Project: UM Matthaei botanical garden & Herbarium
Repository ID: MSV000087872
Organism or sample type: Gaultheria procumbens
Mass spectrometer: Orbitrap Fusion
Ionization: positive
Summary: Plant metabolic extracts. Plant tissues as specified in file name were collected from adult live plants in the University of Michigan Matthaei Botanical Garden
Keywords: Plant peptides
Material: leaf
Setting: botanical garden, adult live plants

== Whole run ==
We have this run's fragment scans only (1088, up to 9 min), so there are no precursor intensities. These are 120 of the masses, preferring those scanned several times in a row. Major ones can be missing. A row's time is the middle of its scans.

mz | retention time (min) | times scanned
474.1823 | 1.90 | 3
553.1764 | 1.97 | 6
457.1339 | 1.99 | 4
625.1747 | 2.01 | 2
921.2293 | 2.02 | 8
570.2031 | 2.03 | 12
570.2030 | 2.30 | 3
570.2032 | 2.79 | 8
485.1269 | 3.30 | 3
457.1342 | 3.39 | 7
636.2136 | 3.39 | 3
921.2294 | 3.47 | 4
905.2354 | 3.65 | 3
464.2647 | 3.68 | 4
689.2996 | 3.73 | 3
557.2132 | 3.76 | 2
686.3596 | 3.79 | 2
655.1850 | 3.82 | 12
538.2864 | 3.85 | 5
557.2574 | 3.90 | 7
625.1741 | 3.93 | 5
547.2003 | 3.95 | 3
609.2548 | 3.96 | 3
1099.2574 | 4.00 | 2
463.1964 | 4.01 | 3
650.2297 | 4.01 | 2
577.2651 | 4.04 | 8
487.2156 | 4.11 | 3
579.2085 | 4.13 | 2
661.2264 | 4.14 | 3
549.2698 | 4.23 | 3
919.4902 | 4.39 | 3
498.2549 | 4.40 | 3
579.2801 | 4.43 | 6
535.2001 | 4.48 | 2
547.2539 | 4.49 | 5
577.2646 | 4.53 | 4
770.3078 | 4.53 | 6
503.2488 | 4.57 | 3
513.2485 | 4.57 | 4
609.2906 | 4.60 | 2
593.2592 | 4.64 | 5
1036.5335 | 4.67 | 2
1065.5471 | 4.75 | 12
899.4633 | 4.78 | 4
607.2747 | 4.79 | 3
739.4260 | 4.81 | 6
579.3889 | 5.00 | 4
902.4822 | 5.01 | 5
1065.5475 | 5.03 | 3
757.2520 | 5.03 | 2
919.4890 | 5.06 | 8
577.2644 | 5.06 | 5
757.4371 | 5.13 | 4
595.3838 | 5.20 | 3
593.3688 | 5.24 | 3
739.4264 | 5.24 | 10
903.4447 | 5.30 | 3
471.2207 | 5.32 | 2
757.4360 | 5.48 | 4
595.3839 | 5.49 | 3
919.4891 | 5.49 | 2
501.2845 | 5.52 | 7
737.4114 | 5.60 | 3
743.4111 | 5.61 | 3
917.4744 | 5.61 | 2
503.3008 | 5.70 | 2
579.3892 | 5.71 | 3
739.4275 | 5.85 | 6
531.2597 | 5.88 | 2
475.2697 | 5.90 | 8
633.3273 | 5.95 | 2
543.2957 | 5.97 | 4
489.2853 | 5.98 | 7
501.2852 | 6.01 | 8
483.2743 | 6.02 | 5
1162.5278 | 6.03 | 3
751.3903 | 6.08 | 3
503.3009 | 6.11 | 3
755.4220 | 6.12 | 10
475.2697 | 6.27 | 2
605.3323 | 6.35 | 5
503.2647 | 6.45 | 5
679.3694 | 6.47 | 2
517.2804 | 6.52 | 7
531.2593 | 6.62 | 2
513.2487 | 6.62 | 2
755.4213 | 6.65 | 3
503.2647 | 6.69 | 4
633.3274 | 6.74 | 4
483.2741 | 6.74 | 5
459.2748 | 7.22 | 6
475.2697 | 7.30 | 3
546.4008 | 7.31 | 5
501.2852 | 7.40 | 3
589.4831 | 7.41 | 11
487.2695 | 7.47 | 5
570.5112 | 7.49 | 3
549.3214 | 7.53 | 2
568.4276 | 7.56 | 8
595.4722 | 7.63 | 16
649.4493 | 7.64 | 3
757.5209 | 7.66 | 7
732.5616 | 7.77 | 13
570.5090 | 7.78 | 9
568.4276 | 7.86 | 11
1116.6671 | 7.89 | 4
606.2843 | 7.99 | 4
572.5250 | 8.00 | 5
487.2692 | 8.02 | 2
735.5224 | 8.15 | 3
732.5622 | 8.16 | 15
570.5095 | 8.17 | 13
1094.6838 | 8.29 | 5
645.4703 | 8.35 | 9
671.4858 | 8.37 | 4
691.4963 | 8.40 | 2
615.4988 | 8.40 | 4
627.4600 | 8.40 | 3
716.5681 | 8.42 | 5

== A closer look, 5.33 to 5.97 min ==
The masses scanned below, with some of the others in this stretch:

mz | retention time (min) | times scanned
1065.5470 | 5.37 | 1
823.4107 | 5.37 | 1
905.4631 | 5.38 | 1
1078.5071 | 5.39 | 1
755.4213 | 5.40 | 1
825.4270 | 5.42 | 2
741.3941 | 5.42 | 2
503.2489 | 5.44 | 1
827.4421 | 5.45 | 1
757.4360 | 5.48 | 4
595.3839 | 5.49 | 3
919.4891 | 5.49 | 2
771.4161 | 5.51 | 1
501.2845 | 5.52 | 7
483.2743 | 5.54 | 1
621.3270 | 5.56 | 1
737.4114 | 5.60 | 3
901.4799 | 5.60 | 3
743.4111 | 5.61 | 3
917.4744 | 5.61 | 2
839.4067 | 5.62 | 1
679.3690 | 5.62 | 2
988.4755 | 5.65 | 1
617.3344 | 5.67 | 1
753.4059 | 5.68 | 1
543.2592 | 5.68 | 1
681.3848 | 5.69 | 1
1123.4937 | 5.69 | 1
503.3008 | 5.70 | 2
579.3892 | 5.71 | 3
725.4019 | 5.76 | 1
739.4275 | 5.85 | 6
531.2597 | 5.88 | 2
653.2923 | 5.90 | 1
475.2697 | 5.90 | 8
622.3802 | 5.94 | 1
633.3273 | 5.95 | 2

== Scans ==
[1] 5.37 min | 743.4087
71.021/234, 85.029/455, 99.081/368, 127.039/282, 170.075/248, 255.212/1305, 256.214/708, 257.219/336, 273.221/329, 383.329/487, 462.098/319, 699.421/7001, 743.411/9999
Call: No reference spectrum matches. No confident formula. Losses from the precursor: CO2 to 699.421. Low-mass fragments fit 99.081 C6H11O+, 85.029 C4H5O2+.

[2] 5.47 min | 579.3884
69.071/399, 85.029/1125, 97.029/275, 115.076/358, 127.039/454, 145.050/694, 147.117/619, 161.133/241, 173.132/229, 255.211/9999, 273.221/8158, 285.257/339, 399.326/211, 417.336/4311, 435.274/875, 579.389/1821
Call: Tentative: Timosaponin a1 (C33H54O8, [M+H]+), CC1CCC2(OC1)OC1CC3C4CCC5CC(OC6OC(CO)C(O)C(O)C6O)CCC5(C)C4CCC3(C)C1C2C, or a close isomer.
Annotated peaks: m/z 69.071 C5H9+ | m/z 85.029 C4H5O2+ | m/z 115.076 C6H11O2+ | m/z 127.039 C6H7O3+ | m/z 145.050 C6H9O4+ | m/z 147.117 C11H15+ | m/z 255.211 C19H27+ | m/z 273.221 C19H29O+ | m/z 285.257 C21H33+ | m/z 435.274 C25H39O6+ | m/z 579.389 C33H55O8+ (precursor)

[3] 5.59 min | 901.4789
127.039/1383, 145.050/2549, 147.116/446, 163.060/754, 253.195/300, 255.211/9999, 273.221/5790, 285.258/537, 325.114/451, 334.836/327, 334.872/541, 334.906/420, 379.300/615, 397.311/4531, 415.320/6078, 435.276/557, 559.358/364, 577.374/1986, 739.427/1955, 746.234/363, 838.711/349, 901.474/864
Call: The ion is C45H73O18+.
Structure candidates, most likely first: 0.08 C=C(CCC1=C(C)C2C(CC3C4CCC5CC(OC6OC(CO)C(O)C(O)C6OC6OC(CO)C(O)C(O)C6O)CCC5(C)C4CCC32C)O1)COC1OC(CO)C(O)C(O)C1O as [M+H]+ | 0.04 C=C(CCC1(O)OC2CC3C4CCC5CC(OC6OC(CO)C(OC7OC(CO)C(O)C(O)C7O)C(O)C6O)CCC5(C)C4CCC3(C)C2C1C)COC1OC(CO)C(O)C(O)C1O as [M+H-H2O]+ | 0.88 other
Annotated peaks: m/z 127.039 C6H7O3+ | m/z 145.050 C6H9O4+ | m/z 147.116 C11H15+ | m/z 163.060 C6H11O5+ | m/z 255.211 C19H27+ | m/z 273.221 C19H29O+ | m/z 285.258 C21H33+ | m/z 325.114 C12H21O10+ | m/z 379.300 C27H39O+ | m/z 397.311 C27H41O2+ | m/z 415.320 C27H43O3+ | m/z 435.276 C25H39O6+ | m/z 577.374 C33H53O8+ | m/z 739.427 C39H63O13+ | m/z 901.474 C45H73O18+ (precursor)

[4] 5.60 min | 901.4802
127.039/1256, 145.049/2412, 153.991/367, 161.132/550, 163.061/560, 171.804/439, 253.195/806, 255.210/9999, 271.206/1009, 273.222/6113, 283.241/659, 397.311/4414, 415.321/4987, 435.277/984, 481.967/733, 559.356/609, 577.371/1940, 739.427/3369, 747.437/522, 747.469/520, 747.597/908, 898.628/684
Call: The ion is C45H73O18+. Likely class: Steroids and steroid derivatives.
Structure candidates, most likely first: 0.08 C=C(CCC1=C(C)C2C(CC3C4CCC5CC(OC6OC(CO)C(O)C(O)C6OC6OC(CO)C(O)C(O)C6O)CCC5(C)C4CCC32C)O1)COC1OC(CO)C(O)C(O)C1O as [M+H]+ | 0.04 C=C(CCC1(O)OC2CC3C4CCC5CC(OC6OC(CO)C(OC7OC(CO)C(O)C(O)C7O)C(O)C6O)CCC5(C)C4CCC3(C)C2C1C)COC1OC(CO)C(O)C(O)C1O as [M+H-H2O]+ | 0.88 other
Annotated peaks: m/z 127.039 C6H7O3+ | m/z 145.049 C6H9O4+ | m/z 161.132 C12H17+ | m/z 163.061 C6H11O5+ | m/z 253.195 C19H25+ | m/z 255.210 C19H27+ | m/z 271.206 C19H27O+ | m/z 273.222 C19H29O+ | m/z 283.241 C21H31+ | m/z 397.311 C27H41O2+ | m/z 415.321 C27H43O3+ | m/z 435.277 C25H39O6+ | m/z 739.427 C39H63O13+ | m/z 747.437 C34H67O17+ | m/z 747.469 C42H67O11+

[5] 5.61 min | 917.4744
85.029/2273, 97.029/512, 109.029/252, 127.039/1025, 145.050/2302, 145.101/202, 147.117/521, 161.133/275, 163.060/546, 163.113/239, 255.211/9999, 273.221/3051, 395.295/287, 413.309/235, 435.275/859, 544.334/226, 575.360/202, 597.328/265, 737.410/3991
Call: The ion is C45H73O19+.
Annotated peaks: m/z 85.029 C4H5O2+ | m/z 97.029 C5H5O2+ | m/z 127.039 C6H7O3+ | m/z 145.050 C6H9O4+ | m/z 147.117 C11H15+ | m/z 163.060 C6H11O5+ | m/z 255.211 C19H27+ | m/z 273.221 C19H29O+ | m/z 435.275 C25H39O6+ | m/z 737.410 C39H61O13+

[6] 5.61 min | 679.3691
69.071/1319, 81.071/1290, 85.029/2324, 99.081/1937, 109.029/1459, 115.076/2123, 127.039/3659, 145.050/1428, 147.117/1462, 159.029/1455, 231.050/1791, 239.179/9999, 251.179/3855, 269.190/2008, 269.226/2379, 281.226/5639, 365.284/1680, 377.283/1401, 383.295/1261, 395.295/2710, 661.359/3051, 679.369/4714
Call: The ion is C36H55O12+.
Annotated peaks: m/z 69.071 C5H9+ | m/z 81.071 C6H9+ | m/z 85.029 C4H5O2+ | m/z 99.081 C6H11O+ | m/z 109.029 C6H5O2+ | m/z 115.076 C6H11O2+ | m/z 127.039 C6H7O3+ | m/z 145.050 C6H9O4+ | m/z 147.117 C11H15+ | m/z 159.029 C6H7O5+ | m/z 231.050 C9H11O7+ | m/z 239.179 C18H23+ | m/z 251.179 C19H23+ | m/z 269.190 C19H25O+ | m/z 269.226 C20H29+ | m/z 281.226 C21H29+ | m/z 365.284 C26H37O+ | m/z 377.283 C27H37O+ | m/z 383.295 C26H39O2+ | m/z 395.295 C27H39O2+ | m/z 661.359 C36H53O11+ | m/z 679.369 C36H55O12+ (precursor)

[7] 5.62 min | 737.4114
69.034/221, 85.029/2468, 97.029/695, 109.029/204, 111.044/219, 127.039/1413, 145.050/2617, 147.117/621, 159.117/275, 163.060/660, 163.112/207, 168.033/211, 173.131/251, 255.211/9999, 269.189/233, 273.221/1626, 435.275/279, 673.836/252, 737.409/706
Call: The ion is C39H61O13+.
Annotated peaks: m/z 85.029 C4H5O2+ | m/z 97.029 C5H5O2+ | m/z 127.039 C6H7O3+ | m/z 145.050 C6H9O4+ | m/z 147.117 C11H15+ | m/z 163.060 C6H11O5+ | m/z 255.211 C19H27+ | m/z 273.221 C19H29O+ | m/z 737.409 C39H61O13+ (precursor)

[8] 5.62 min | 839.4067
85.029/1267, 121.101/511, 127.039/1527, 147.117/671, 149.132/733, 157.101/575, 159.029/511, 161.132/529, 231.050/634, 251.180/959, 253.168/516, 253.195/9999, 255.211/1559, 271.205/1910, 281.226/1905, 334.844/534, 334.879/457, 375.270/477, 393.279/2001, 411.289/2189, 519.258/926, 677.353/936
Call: Best ion formula, uncertain: C40H64NaO17+. Another ion of the same compound would help confirm this.
Annotated peaks: m/z 85.029 C4H5O2+ | m/z 121.101 C9H13+ | m/z 127.039 C6H7O3+ | m/z 147.117 C11H15+ | m/z 149.132 C11H17+ | m/z 157.101 C12H13+ | m/z 159.029 C6H7O5+ | m/z 161.132 C12H17+ | m/z 231.050 C9H11O7+ | m/z 251.180 C19H23+ | m/z 253.195 C19H25+ | m/z 255.211 C19H27+ | m/z 271.205 C19H27O+ | m/z 281.226 C21H29+ | m/z 375.270 C27H35O+

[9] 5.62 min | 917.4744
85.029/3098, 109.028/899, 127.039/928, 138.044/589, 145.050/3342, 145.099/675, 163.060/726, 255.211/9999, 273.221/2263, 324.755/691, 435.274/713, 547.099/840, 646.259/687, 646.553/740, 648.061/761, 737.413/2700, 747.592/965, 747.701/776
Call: The ion is C45H73O19+.
Annotated peaks: m/z 85.029 C4H5O2+ | m/z 109.028 C6H5O2+ | m/z 127.039 C6H7O3+ | m/z 145.050 C6H9O4+ | m/z 163.060 C6H11O5+ | m/z 255.211 C19H27+ | m/z 273.221 C19H29O+ | m/z 435.274 C25H39O6+ | m/z 737.413 C39H61O13+

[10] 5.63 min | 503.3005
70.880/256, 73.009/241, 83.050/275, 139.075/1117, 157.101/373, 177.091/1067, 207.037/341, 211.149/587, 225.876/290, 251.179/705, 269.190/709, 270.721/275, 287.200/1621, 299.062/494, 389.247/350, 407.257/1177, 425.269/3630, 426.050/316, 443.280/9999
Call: The ion is C29H43O7+.
Annotated peaks: m/z 139.075 C8H11O2+ | m/z 177.091 C11H13O2+ | m/z 211.149 C16H19+ | m/z 251.179 C19H23+ | m/z 269.190 C19H25O+ | m/z 287.200 C19H27O2+ | m/z 407.257 C27H35O3+ | m/z 425.269 C27H37O4+ | m/z 443.280 C27H39O5+

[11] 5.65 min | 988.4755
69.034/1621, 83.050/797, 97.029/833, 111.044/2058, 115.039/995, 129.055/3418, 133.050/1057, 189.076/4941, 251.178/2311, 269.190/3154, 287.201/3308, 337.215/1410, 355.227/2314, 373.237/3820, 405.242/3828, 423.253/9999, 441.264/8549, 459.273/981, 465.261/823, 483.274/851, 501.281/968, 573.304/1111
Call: Best ion formula, uncertain: C47H74NO21+.
Annotated peaks: m/z 69.034 C4H5O+ | m/z 83.050 C5H7O+ | m/z 97.029 C5H5O2+ | m/z 111.044 C6H7O2+ | m/z 115.039 C5H7O3+ | m/z 129.055 C6H9O3+ | m/z 133.050 C5H9O4+ | m/z 189.076 C8H13O5+ | m/z 251.178 C19H23+ | m/z 269.190 C19H25O+ | m/z 287.201 C19H27O2+ | m/z 337.215 C23H29O2+ | m/z 355.227 C23H31O3+ | m/z 373.237 C23H33O4+ | m/z 405.242 C27H33O3+ | m/z 423.253 C27H35O4+ | m/z 441.264 C27H37O5+ | m/z 459.273 C27H39O6+ | m/z 483.274 C29H39O6+ | m/z 501.281 C36H37O2+ | m/z 573.304 C32H45O9+

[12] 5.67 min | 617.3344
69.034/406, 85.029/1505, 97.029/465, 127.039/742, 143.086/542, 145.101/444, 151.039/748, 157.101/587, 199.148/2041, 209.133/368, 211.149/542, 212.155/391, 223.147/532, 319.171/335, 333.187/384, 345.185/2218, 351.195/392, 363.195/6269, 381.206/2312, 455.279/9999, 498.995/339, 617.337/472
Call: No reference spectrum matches. Candidate ion formulas, none certain: C34H49O10+, score 0.18. Low-mass fragments fit 157.101 C12H13+, 143.086 C11H11+, 127.039 C6H7O3+, 85.029 C4H5O2+.

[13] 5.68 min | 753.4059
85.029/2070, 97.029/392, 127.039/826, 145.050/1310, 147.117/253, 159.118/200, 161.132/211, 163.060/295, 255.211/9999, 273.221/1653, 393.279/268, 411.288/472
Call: Best ion formula, uncertain: C39H61O14+.
Annotated peaks: m/z 85.029 C4H5O2+ | m/z 127.039 C6H7O3+ | m/z 145.050 C6H9O4+ | m/z 255.211 C19H27+ | m/z 273.221 C19H29O+ | m/z 411.288 C27H39O3+

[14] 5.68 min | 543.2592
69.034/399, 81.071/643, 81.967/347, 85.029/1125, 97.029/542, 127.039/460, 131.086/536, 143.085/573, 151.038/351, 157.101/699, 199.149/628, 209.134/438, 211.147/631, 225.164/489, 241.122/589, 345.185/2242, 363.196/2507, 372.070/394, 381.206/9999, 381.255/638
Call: The ion is C30H39O9+.
Annotated peaks: m/z 81.071 C6H9+ | m/z 85.029 C4H5O2+ | m/z 97.029 C5H5O2+ | m/z 127.039 C6H7O3+ | m/z 131.086 C10H11+ | m/z 143.085 C11H11+ | m/z 157.101 C12H13+ | m/z 199.149 C15H19+ | m/z 211.147 C16H19+ | m/z 225.164 C17H21+ | m/z 241.122 C16H17O2+ | m/z 345.185 C24H25O2+ | m/z 363.196 C24H27O3+ | m/z 381.206 C24H29O4+

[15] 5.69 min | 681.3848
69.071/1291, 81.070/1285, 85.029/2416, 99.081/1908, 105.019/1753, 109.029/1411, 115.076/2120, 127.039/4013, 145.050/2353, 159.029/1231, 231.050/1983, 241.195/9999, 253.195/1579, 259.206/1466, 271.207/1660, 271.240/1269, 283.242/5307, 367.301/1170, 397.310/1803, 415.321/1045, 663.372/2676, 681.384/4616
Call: Likely formula C36H56O12 ([M+H]+, ion C36H57O12+).
Annotated peaks: m/z 69.071 C5H9+ | m/z 81.070 C6H9+ | m/z 85.029 C4H5O2+ | m/z 99.081 C6H11O+ | m/z 105.019 C3H5O4+ | m/z 109.029 C6H5O2+ | m/z 115.076 C6H11O2+ | m/z 127.039 C6H7O3+ | m/z 145.050 C6H9O4+ | m/z 159.029 C6H7O5+ | m/z 231.050 C9H11O7+ | m/z 241.195 C18H25+ | m/z 253.195 C19H25+ | m/z 259.206 C18H27O+ | m/z 271.207 C19H27O+ | m/z 283.242 C21H31+ | m/z 367.301 C26H39O+ | m/z 397.310 C27H41O2+ | m/z 415.321 C27H43O3+ | m/z 663.372 C36H55O11+ | m/z 681.384 C36H57O12+ (precursor)

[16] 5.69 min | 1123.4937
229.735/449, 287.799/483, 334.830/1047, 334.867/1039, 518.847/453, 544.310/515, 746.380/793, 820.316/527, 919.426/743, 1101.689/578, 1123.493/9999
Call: Best ion formula, uncertain: C50H84KO25+. Another ion of the same compound would help confirm this.

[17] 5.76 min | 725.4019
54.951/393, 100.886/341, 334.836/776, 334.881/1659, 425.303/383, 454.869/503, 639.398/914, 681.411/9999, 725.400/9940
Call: Best ion formula, uncertain: C38H59O13+. What was isolated is the M+2 isotope of that ion.

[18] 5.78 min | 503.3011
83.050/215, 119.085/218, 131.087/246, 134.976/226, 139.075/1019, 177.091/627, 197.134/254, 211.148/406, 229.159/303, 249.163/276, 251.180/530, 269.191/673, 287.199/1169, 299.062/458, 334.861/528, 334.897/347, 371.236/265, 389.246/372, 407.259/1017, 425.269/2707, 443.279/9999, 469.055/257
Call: The ion is C29H43O7+.
Annotated peaks: m/z 139.075 C8H11O2+ | m/z 177.091 C11H13O2+ | m/z 211.148 C16H19+ | m/z 251.180 C19H23+ | m/z 269.191 C19H25O+ | m/z 407.259 C27H35O3+ | m/z 425.269 C27H37O4+ | m/z 443.279 C27H39O5+

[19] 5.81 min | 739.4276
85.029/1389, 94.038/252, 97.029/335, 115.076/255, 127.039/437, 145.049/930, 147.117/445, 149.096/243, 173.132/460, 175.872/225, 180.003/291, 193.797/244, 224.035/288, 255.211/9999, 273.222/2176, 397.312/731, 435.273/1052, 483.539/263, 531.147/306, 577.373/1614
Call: The ion is C39H63O13+.
Annotated peaks: m/z 85.029 C4H5O2+ | m/z 127.039 C6H7O3+ | m/z 145.049 C6H9O4+ | m/z 147.117 C11H15+ | m/z 173.132 C13H17+ | m/z 255.211 C19H27+ | m/z 273.222 C19H29O+ | m/z 397.312 C27H41O2+ | m/z 435.273 C25H39O6+ | m/z 577.373 C33H53O8+

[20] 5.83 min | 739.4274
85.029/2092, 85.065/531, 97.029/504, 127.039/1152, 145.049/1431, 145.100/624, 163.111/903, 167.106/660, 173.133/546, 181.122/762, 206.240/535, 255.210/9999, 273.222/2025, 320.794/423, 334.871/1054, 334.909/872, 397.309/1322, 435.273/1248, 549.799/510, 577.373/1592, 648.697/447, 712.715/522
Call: The ion is C39H63O13+. Likely class: Steroids and steroid derivatives.
Annotated peaks: m/z 85.029 C4H5O2+ | m/z 85.065 C5H9O+ | m/z 97.029 C5H5O2+ | m/z 127.039 C6H7O3+ | m/z 145.049 C6H9O4+ | m/z 163.111 C11H15O+ | m/z 167.106 C10H15O2+ | m/z 173.133 C13H17+ | m/z 181.122 C11H17O2+ | m/z 255.210 C19H27+ | m/z 273.222 C19H29O+ | m/z 397.309 C27H41O2+ | m/z 435.273 C25H39O6+ | m/z 577.373 C33H53O8+

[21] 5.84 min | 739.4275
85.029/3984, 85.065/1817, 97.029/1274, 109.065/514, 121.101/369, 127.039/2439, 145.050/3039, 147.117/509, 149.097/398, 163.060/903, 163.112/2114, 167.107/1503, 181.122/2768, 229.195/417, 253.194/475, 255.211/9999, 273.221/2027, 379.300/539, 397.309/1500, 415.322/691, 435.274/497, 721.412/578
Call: The ion is C39H63O13+. Likely class: Steroids and steroid derivatives.
Annotated peaks: m/z 85.029 C4H5O2+ | m/z 85.065 C5H9O+ | m/z 97.029 C5H5O2+ | m/z 109.065 C7H9O+ | m/z 127.039 C6H7O3+ | m/z 145.050 C6H9O4+ | m/z 147.117 C11H15+ | m/z 163.060 C6H11O5+ | m/z 163.112 C11H15O+ | m/z 167.107 C10H15O2+ | m/z 181.122 C11H17O2+ | m/z 229.195 C17H25+ | m/z 253.194 C19H25+ | m/z 255.211 C19H27+ | m/z 273.221 C19H29O+ | m/z 379.300 C27H39O+ | m/z 397.309 C27H41O2+ | m/z 415.322 C27H43O3+ | m/z 435.274 C25H39O6+

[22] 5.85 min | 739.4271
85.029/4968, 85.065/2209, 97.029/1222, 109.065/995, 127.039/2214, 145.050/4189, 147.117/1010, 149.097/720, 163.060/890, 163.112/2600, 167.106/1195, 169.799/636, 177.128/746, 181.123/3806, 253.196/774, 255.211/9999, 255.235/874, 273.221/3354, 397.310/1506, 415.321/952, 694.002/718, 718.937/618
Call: The ion is C39H63O13+.
Annotated peaks: m/z 85.029 C4H5O2+ | m/z 85.065 C5H9O+ | m/z 97.029 C5H5O2+ | m/z 109.065 C7H9O+ | m/z 127.039 C6H7O3+ | m/z 145.050 C6H9O4+ | m/z 147.117 C11H15+ | m/z 149.097 C10H13O+ | m/z 163.060 C6H11O5+ | m/z 163.112 C11H15O+ | m/z 167.106 C10H15O2+ | m/z 177.128 C12H17O+ | m/z 181.123 C11H17O2+ | m/z 253.196 C19H25+ | m/z 255.211 C19H27+ | m/z 273.221 C19H29O+ | m/z 397.310 C27H41O2+ | m/z 415.321 C27H43O3+

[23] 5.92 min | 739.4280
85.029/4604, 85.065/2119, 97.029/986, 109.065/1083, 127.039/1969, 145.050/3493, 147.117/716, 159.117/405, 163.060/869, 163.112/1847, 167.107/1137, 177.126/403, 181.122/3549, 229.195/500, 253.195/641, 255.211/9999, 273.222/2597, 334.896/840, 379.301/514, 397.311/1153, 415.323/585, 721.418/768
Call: The ion is C39H63O13+.
Annotated peaks: m/z 85.029 C4H5O2+ | m/z 85.065 C5H9O+ | m/z 97.029 C5H5O2+ | m/z 109.065 C7H9O+ | m/z 127.039 C6H7O3+ | m/z 145.050 C6H9O4+ | m/z 147.117 C11H15+ | m/z 159.117 C12H15+ | m/z 163.060 C6H11O5+ | m/z 163.112 C11H15O+ | m/z 167.107 C10H15O2+ | m/z 181.122 C11H17O2+ | m/z 229.195 C17H25+ | m/z 253.195 C19H25+ | m/z 255.211 C19H27+ | m/z 273.222 C19H29O+ | m/z 379.301 C27H39O+ | m/z 397.311 C27H41O2+ | m/z 415.323 C27H43O3+ | m/z 721.418 C39H61O12+

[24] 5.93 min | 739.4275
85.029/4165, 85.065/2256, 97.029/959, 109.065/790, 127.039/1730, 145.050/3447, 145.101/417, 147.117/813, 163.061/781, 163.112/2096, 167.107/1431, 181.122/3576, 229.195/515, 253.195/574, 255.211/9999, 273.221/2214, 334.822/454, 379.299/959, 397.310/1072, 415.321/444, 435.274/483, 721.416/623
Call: The ion is C39H63O13+. Likely class: Steroids and steroid derivatives.
Annotated peaks: m/z 85.029 C4H5O2+ | m/z 85.065 C5H9O+ | m/z 97.029 C5H5O2+ | m/z 109.065 C7H9O+ | m/z 127.039 C6H7O3+ | m/z 145.050 C6H9O4+ | m/z 145.101 C11H13+ | m/z 147.117 C11H15+ | m/z 163.061 C6H11O5+ | m/z 163.112 C11H15O+ | m/z 167.107 C10H15O2+ | m/z 181.122 C11H17O2+ | m/z 229.195 C17H25+ | m/z 253.195 C19H25+ | m/z 255.211 C19H27+ | m/z 273.221 C19H29O+ | m/z 379.299 C27H39O+ | m/z 397.310 C27H41O2+ | m/z 415.321 C27H43O3+ | m/z 435.274 C25H39O6+ | m/z 721.416 C39H61O12+

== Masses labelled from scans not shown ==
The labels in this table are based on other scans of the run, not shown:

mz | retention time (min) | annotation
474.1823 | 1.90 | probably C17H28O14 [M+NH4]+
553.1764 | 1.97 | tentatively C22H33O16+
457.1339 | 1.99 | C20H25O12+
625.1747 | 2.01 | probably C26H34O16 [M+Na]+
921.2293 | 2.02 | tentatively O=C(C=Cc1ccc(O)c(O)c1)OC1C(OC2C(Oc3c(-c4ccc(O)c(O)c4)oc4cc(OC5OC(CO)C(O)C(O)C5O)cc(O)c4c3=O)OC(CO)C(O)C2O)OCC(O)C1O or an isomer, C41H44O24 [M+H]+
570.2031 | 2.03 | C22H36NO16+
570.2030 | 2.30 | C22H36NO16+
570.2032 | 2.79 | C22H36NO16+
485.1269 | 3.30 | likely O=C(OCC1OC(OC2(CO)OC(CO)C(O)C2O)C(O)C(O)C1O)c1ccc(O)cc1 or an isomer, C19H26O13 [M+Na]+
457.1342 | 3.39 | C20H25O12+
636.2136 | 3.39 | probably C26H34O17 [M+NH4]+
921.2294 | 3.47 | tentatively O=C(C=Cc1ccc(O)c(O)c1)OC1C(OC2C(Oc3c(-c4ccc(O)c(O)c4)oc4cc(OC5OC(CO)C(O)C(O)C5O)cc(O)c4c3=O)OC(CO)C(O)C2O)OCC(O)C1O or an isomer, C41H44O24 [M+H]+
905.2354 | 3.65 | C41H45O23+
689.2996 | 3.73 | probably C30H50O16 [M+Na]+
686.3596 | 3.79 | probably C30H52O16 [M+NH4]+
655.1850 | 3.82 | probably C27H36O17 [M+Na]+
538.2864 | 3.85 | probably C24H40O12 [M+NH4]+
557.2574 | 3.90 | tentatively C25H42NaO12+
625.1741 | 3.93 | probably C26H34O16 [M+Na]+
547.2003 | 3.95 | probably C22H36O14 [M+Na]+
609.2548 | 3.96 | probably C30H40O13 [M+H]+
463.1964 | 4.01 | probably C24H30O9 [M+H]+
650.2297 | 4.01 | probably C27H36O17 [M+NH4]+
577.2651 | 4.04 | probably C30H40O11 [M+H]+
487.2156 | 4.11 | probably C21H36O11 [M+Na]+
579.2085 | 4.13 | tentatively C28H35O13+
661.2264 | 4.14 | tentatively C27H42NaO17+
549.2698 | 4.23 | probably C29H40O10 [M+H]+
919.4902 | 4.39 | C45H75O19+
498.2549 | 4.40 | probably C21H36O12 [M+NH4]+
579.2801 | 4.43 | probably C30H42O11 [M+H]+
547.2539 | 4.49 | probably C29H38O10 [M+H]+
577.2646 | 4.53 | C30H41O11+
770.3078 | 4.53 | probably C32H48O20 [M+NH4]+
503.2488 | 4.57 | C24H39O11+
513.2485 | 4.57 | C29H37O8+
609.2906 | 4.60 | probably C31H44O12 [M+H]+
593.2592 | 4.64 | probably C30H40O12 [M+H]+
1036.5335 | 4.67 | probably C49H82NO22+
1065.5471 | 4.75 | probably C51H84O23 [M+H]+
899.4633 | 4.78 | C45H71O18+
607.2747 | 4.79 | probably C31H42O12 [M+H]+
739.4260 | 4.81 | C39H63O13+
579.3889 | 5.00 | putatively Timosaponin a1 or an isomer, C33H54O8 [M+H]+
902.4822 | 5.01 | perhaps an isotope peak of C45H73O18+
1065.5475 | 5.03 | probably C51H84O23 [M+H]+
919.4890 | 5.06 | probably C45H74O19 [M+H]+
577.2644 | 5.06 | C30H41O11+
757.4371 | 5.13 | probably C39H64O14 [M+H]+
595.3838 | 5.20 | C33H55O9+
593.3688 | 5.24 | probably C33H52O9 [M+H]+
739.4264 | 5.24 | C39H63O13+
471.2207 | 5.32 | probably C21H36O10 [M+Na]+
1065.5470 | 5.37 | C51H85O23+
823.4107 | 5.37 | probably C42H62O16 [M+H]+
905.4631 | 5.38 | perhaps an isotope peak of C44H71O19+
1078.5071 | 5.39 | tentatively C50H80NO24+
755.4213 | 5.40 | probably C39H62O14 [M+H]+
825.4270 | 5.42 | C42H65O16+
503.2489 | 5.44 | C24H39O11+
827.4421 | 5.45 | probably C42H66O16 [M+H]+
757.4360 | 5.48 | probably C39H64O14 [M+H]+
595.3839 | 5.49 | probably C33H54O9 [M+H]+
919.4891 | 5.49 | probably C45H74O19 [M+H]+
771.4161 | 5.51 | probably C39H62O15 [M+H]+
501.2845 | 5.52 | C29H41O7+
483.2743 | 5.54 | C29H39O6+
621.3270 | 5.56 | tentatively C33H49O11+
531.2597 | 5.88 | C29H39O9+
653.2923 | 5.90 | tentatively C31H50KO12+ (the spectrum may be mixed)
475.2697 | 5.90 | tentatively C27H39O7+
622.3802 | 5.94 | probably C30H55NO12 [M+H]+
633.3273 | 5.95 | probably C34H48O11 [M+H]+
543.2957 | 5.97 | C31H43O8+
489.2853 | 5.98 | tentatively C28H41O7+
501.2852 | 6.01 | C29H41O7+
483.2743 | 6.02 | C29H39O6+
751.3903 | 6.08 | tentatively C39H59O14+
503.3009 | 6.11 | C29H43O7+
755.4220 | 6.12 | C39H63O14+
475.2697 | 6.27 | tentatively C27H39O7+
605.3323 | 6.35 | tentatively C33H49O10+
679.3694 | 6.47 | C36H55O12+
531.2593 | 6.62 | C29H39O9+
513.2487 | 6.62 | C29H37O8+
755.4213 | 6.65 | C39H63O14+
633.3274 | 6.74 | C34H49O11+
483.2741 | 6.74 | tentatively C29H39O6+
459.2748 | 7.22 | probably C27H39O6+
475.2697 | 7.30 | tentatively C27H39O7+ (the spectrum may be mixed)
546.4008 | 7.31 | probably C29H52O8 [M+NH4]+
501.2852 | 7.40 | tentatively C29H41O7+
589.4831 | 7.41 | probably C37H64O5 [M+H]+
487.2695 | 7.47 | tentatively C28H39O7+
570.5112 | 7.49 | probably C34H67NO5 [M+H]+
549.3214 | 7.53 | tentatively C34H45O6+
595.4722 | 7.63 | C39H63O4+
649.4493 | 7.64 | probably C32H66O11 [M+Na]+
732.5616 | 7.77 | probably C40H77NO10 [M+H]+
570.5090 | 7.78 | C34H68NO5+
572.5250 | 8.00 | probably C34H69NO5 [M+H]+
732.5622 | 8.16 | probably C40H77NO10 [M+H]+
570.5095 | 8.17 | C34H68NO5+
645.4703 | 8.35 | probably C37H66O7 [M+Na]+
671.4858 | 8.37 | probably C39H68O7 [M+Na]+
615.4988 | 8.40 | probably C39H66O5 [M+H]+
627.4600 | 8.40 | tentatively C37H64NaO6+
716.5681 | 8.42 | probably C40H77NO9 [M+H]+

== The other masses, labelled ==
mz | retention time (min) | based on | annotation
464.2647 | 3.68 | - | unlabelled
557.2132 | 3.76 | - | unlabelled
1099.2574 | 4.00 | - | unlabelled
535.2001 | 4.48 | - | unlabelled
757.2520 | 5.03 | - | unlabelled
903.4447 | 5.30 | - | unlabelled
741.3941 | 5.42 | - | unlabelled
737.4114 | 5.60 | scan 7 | C39H61O13+
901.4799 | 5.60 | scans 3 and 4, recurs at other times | C45H73O18+ (perhaps background, or a peak's tail)
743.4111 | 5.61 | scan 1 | unlabelled
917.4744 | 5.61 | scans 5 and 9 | C45H73O19+
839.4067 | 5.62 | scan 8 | tentatively C40H64NaO17+
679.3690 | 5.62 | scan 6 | C36H55O12+
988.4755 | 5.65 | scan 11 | tentatively C47H74NO21+
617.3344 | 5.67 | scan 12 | unlabelled
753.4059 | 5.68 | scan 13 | tentatively C39H61O14+
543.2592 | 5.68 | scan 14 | C30H39O9+
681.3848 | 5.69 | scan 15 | probably C36H56O12 [M+H]+
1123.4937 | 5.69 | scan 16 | tentatively C50H84KO25+
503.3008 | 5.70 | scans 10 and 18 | C29H43O7+
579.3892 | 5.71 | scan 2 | tentatively Timosaponin a1 or an isomer, C33H54O8 [M+H]+
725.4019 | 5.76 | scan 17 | perhaps an isotope peak of C38H59O13+
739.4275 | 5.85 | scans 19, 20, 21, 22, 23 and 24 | C39H63O13+
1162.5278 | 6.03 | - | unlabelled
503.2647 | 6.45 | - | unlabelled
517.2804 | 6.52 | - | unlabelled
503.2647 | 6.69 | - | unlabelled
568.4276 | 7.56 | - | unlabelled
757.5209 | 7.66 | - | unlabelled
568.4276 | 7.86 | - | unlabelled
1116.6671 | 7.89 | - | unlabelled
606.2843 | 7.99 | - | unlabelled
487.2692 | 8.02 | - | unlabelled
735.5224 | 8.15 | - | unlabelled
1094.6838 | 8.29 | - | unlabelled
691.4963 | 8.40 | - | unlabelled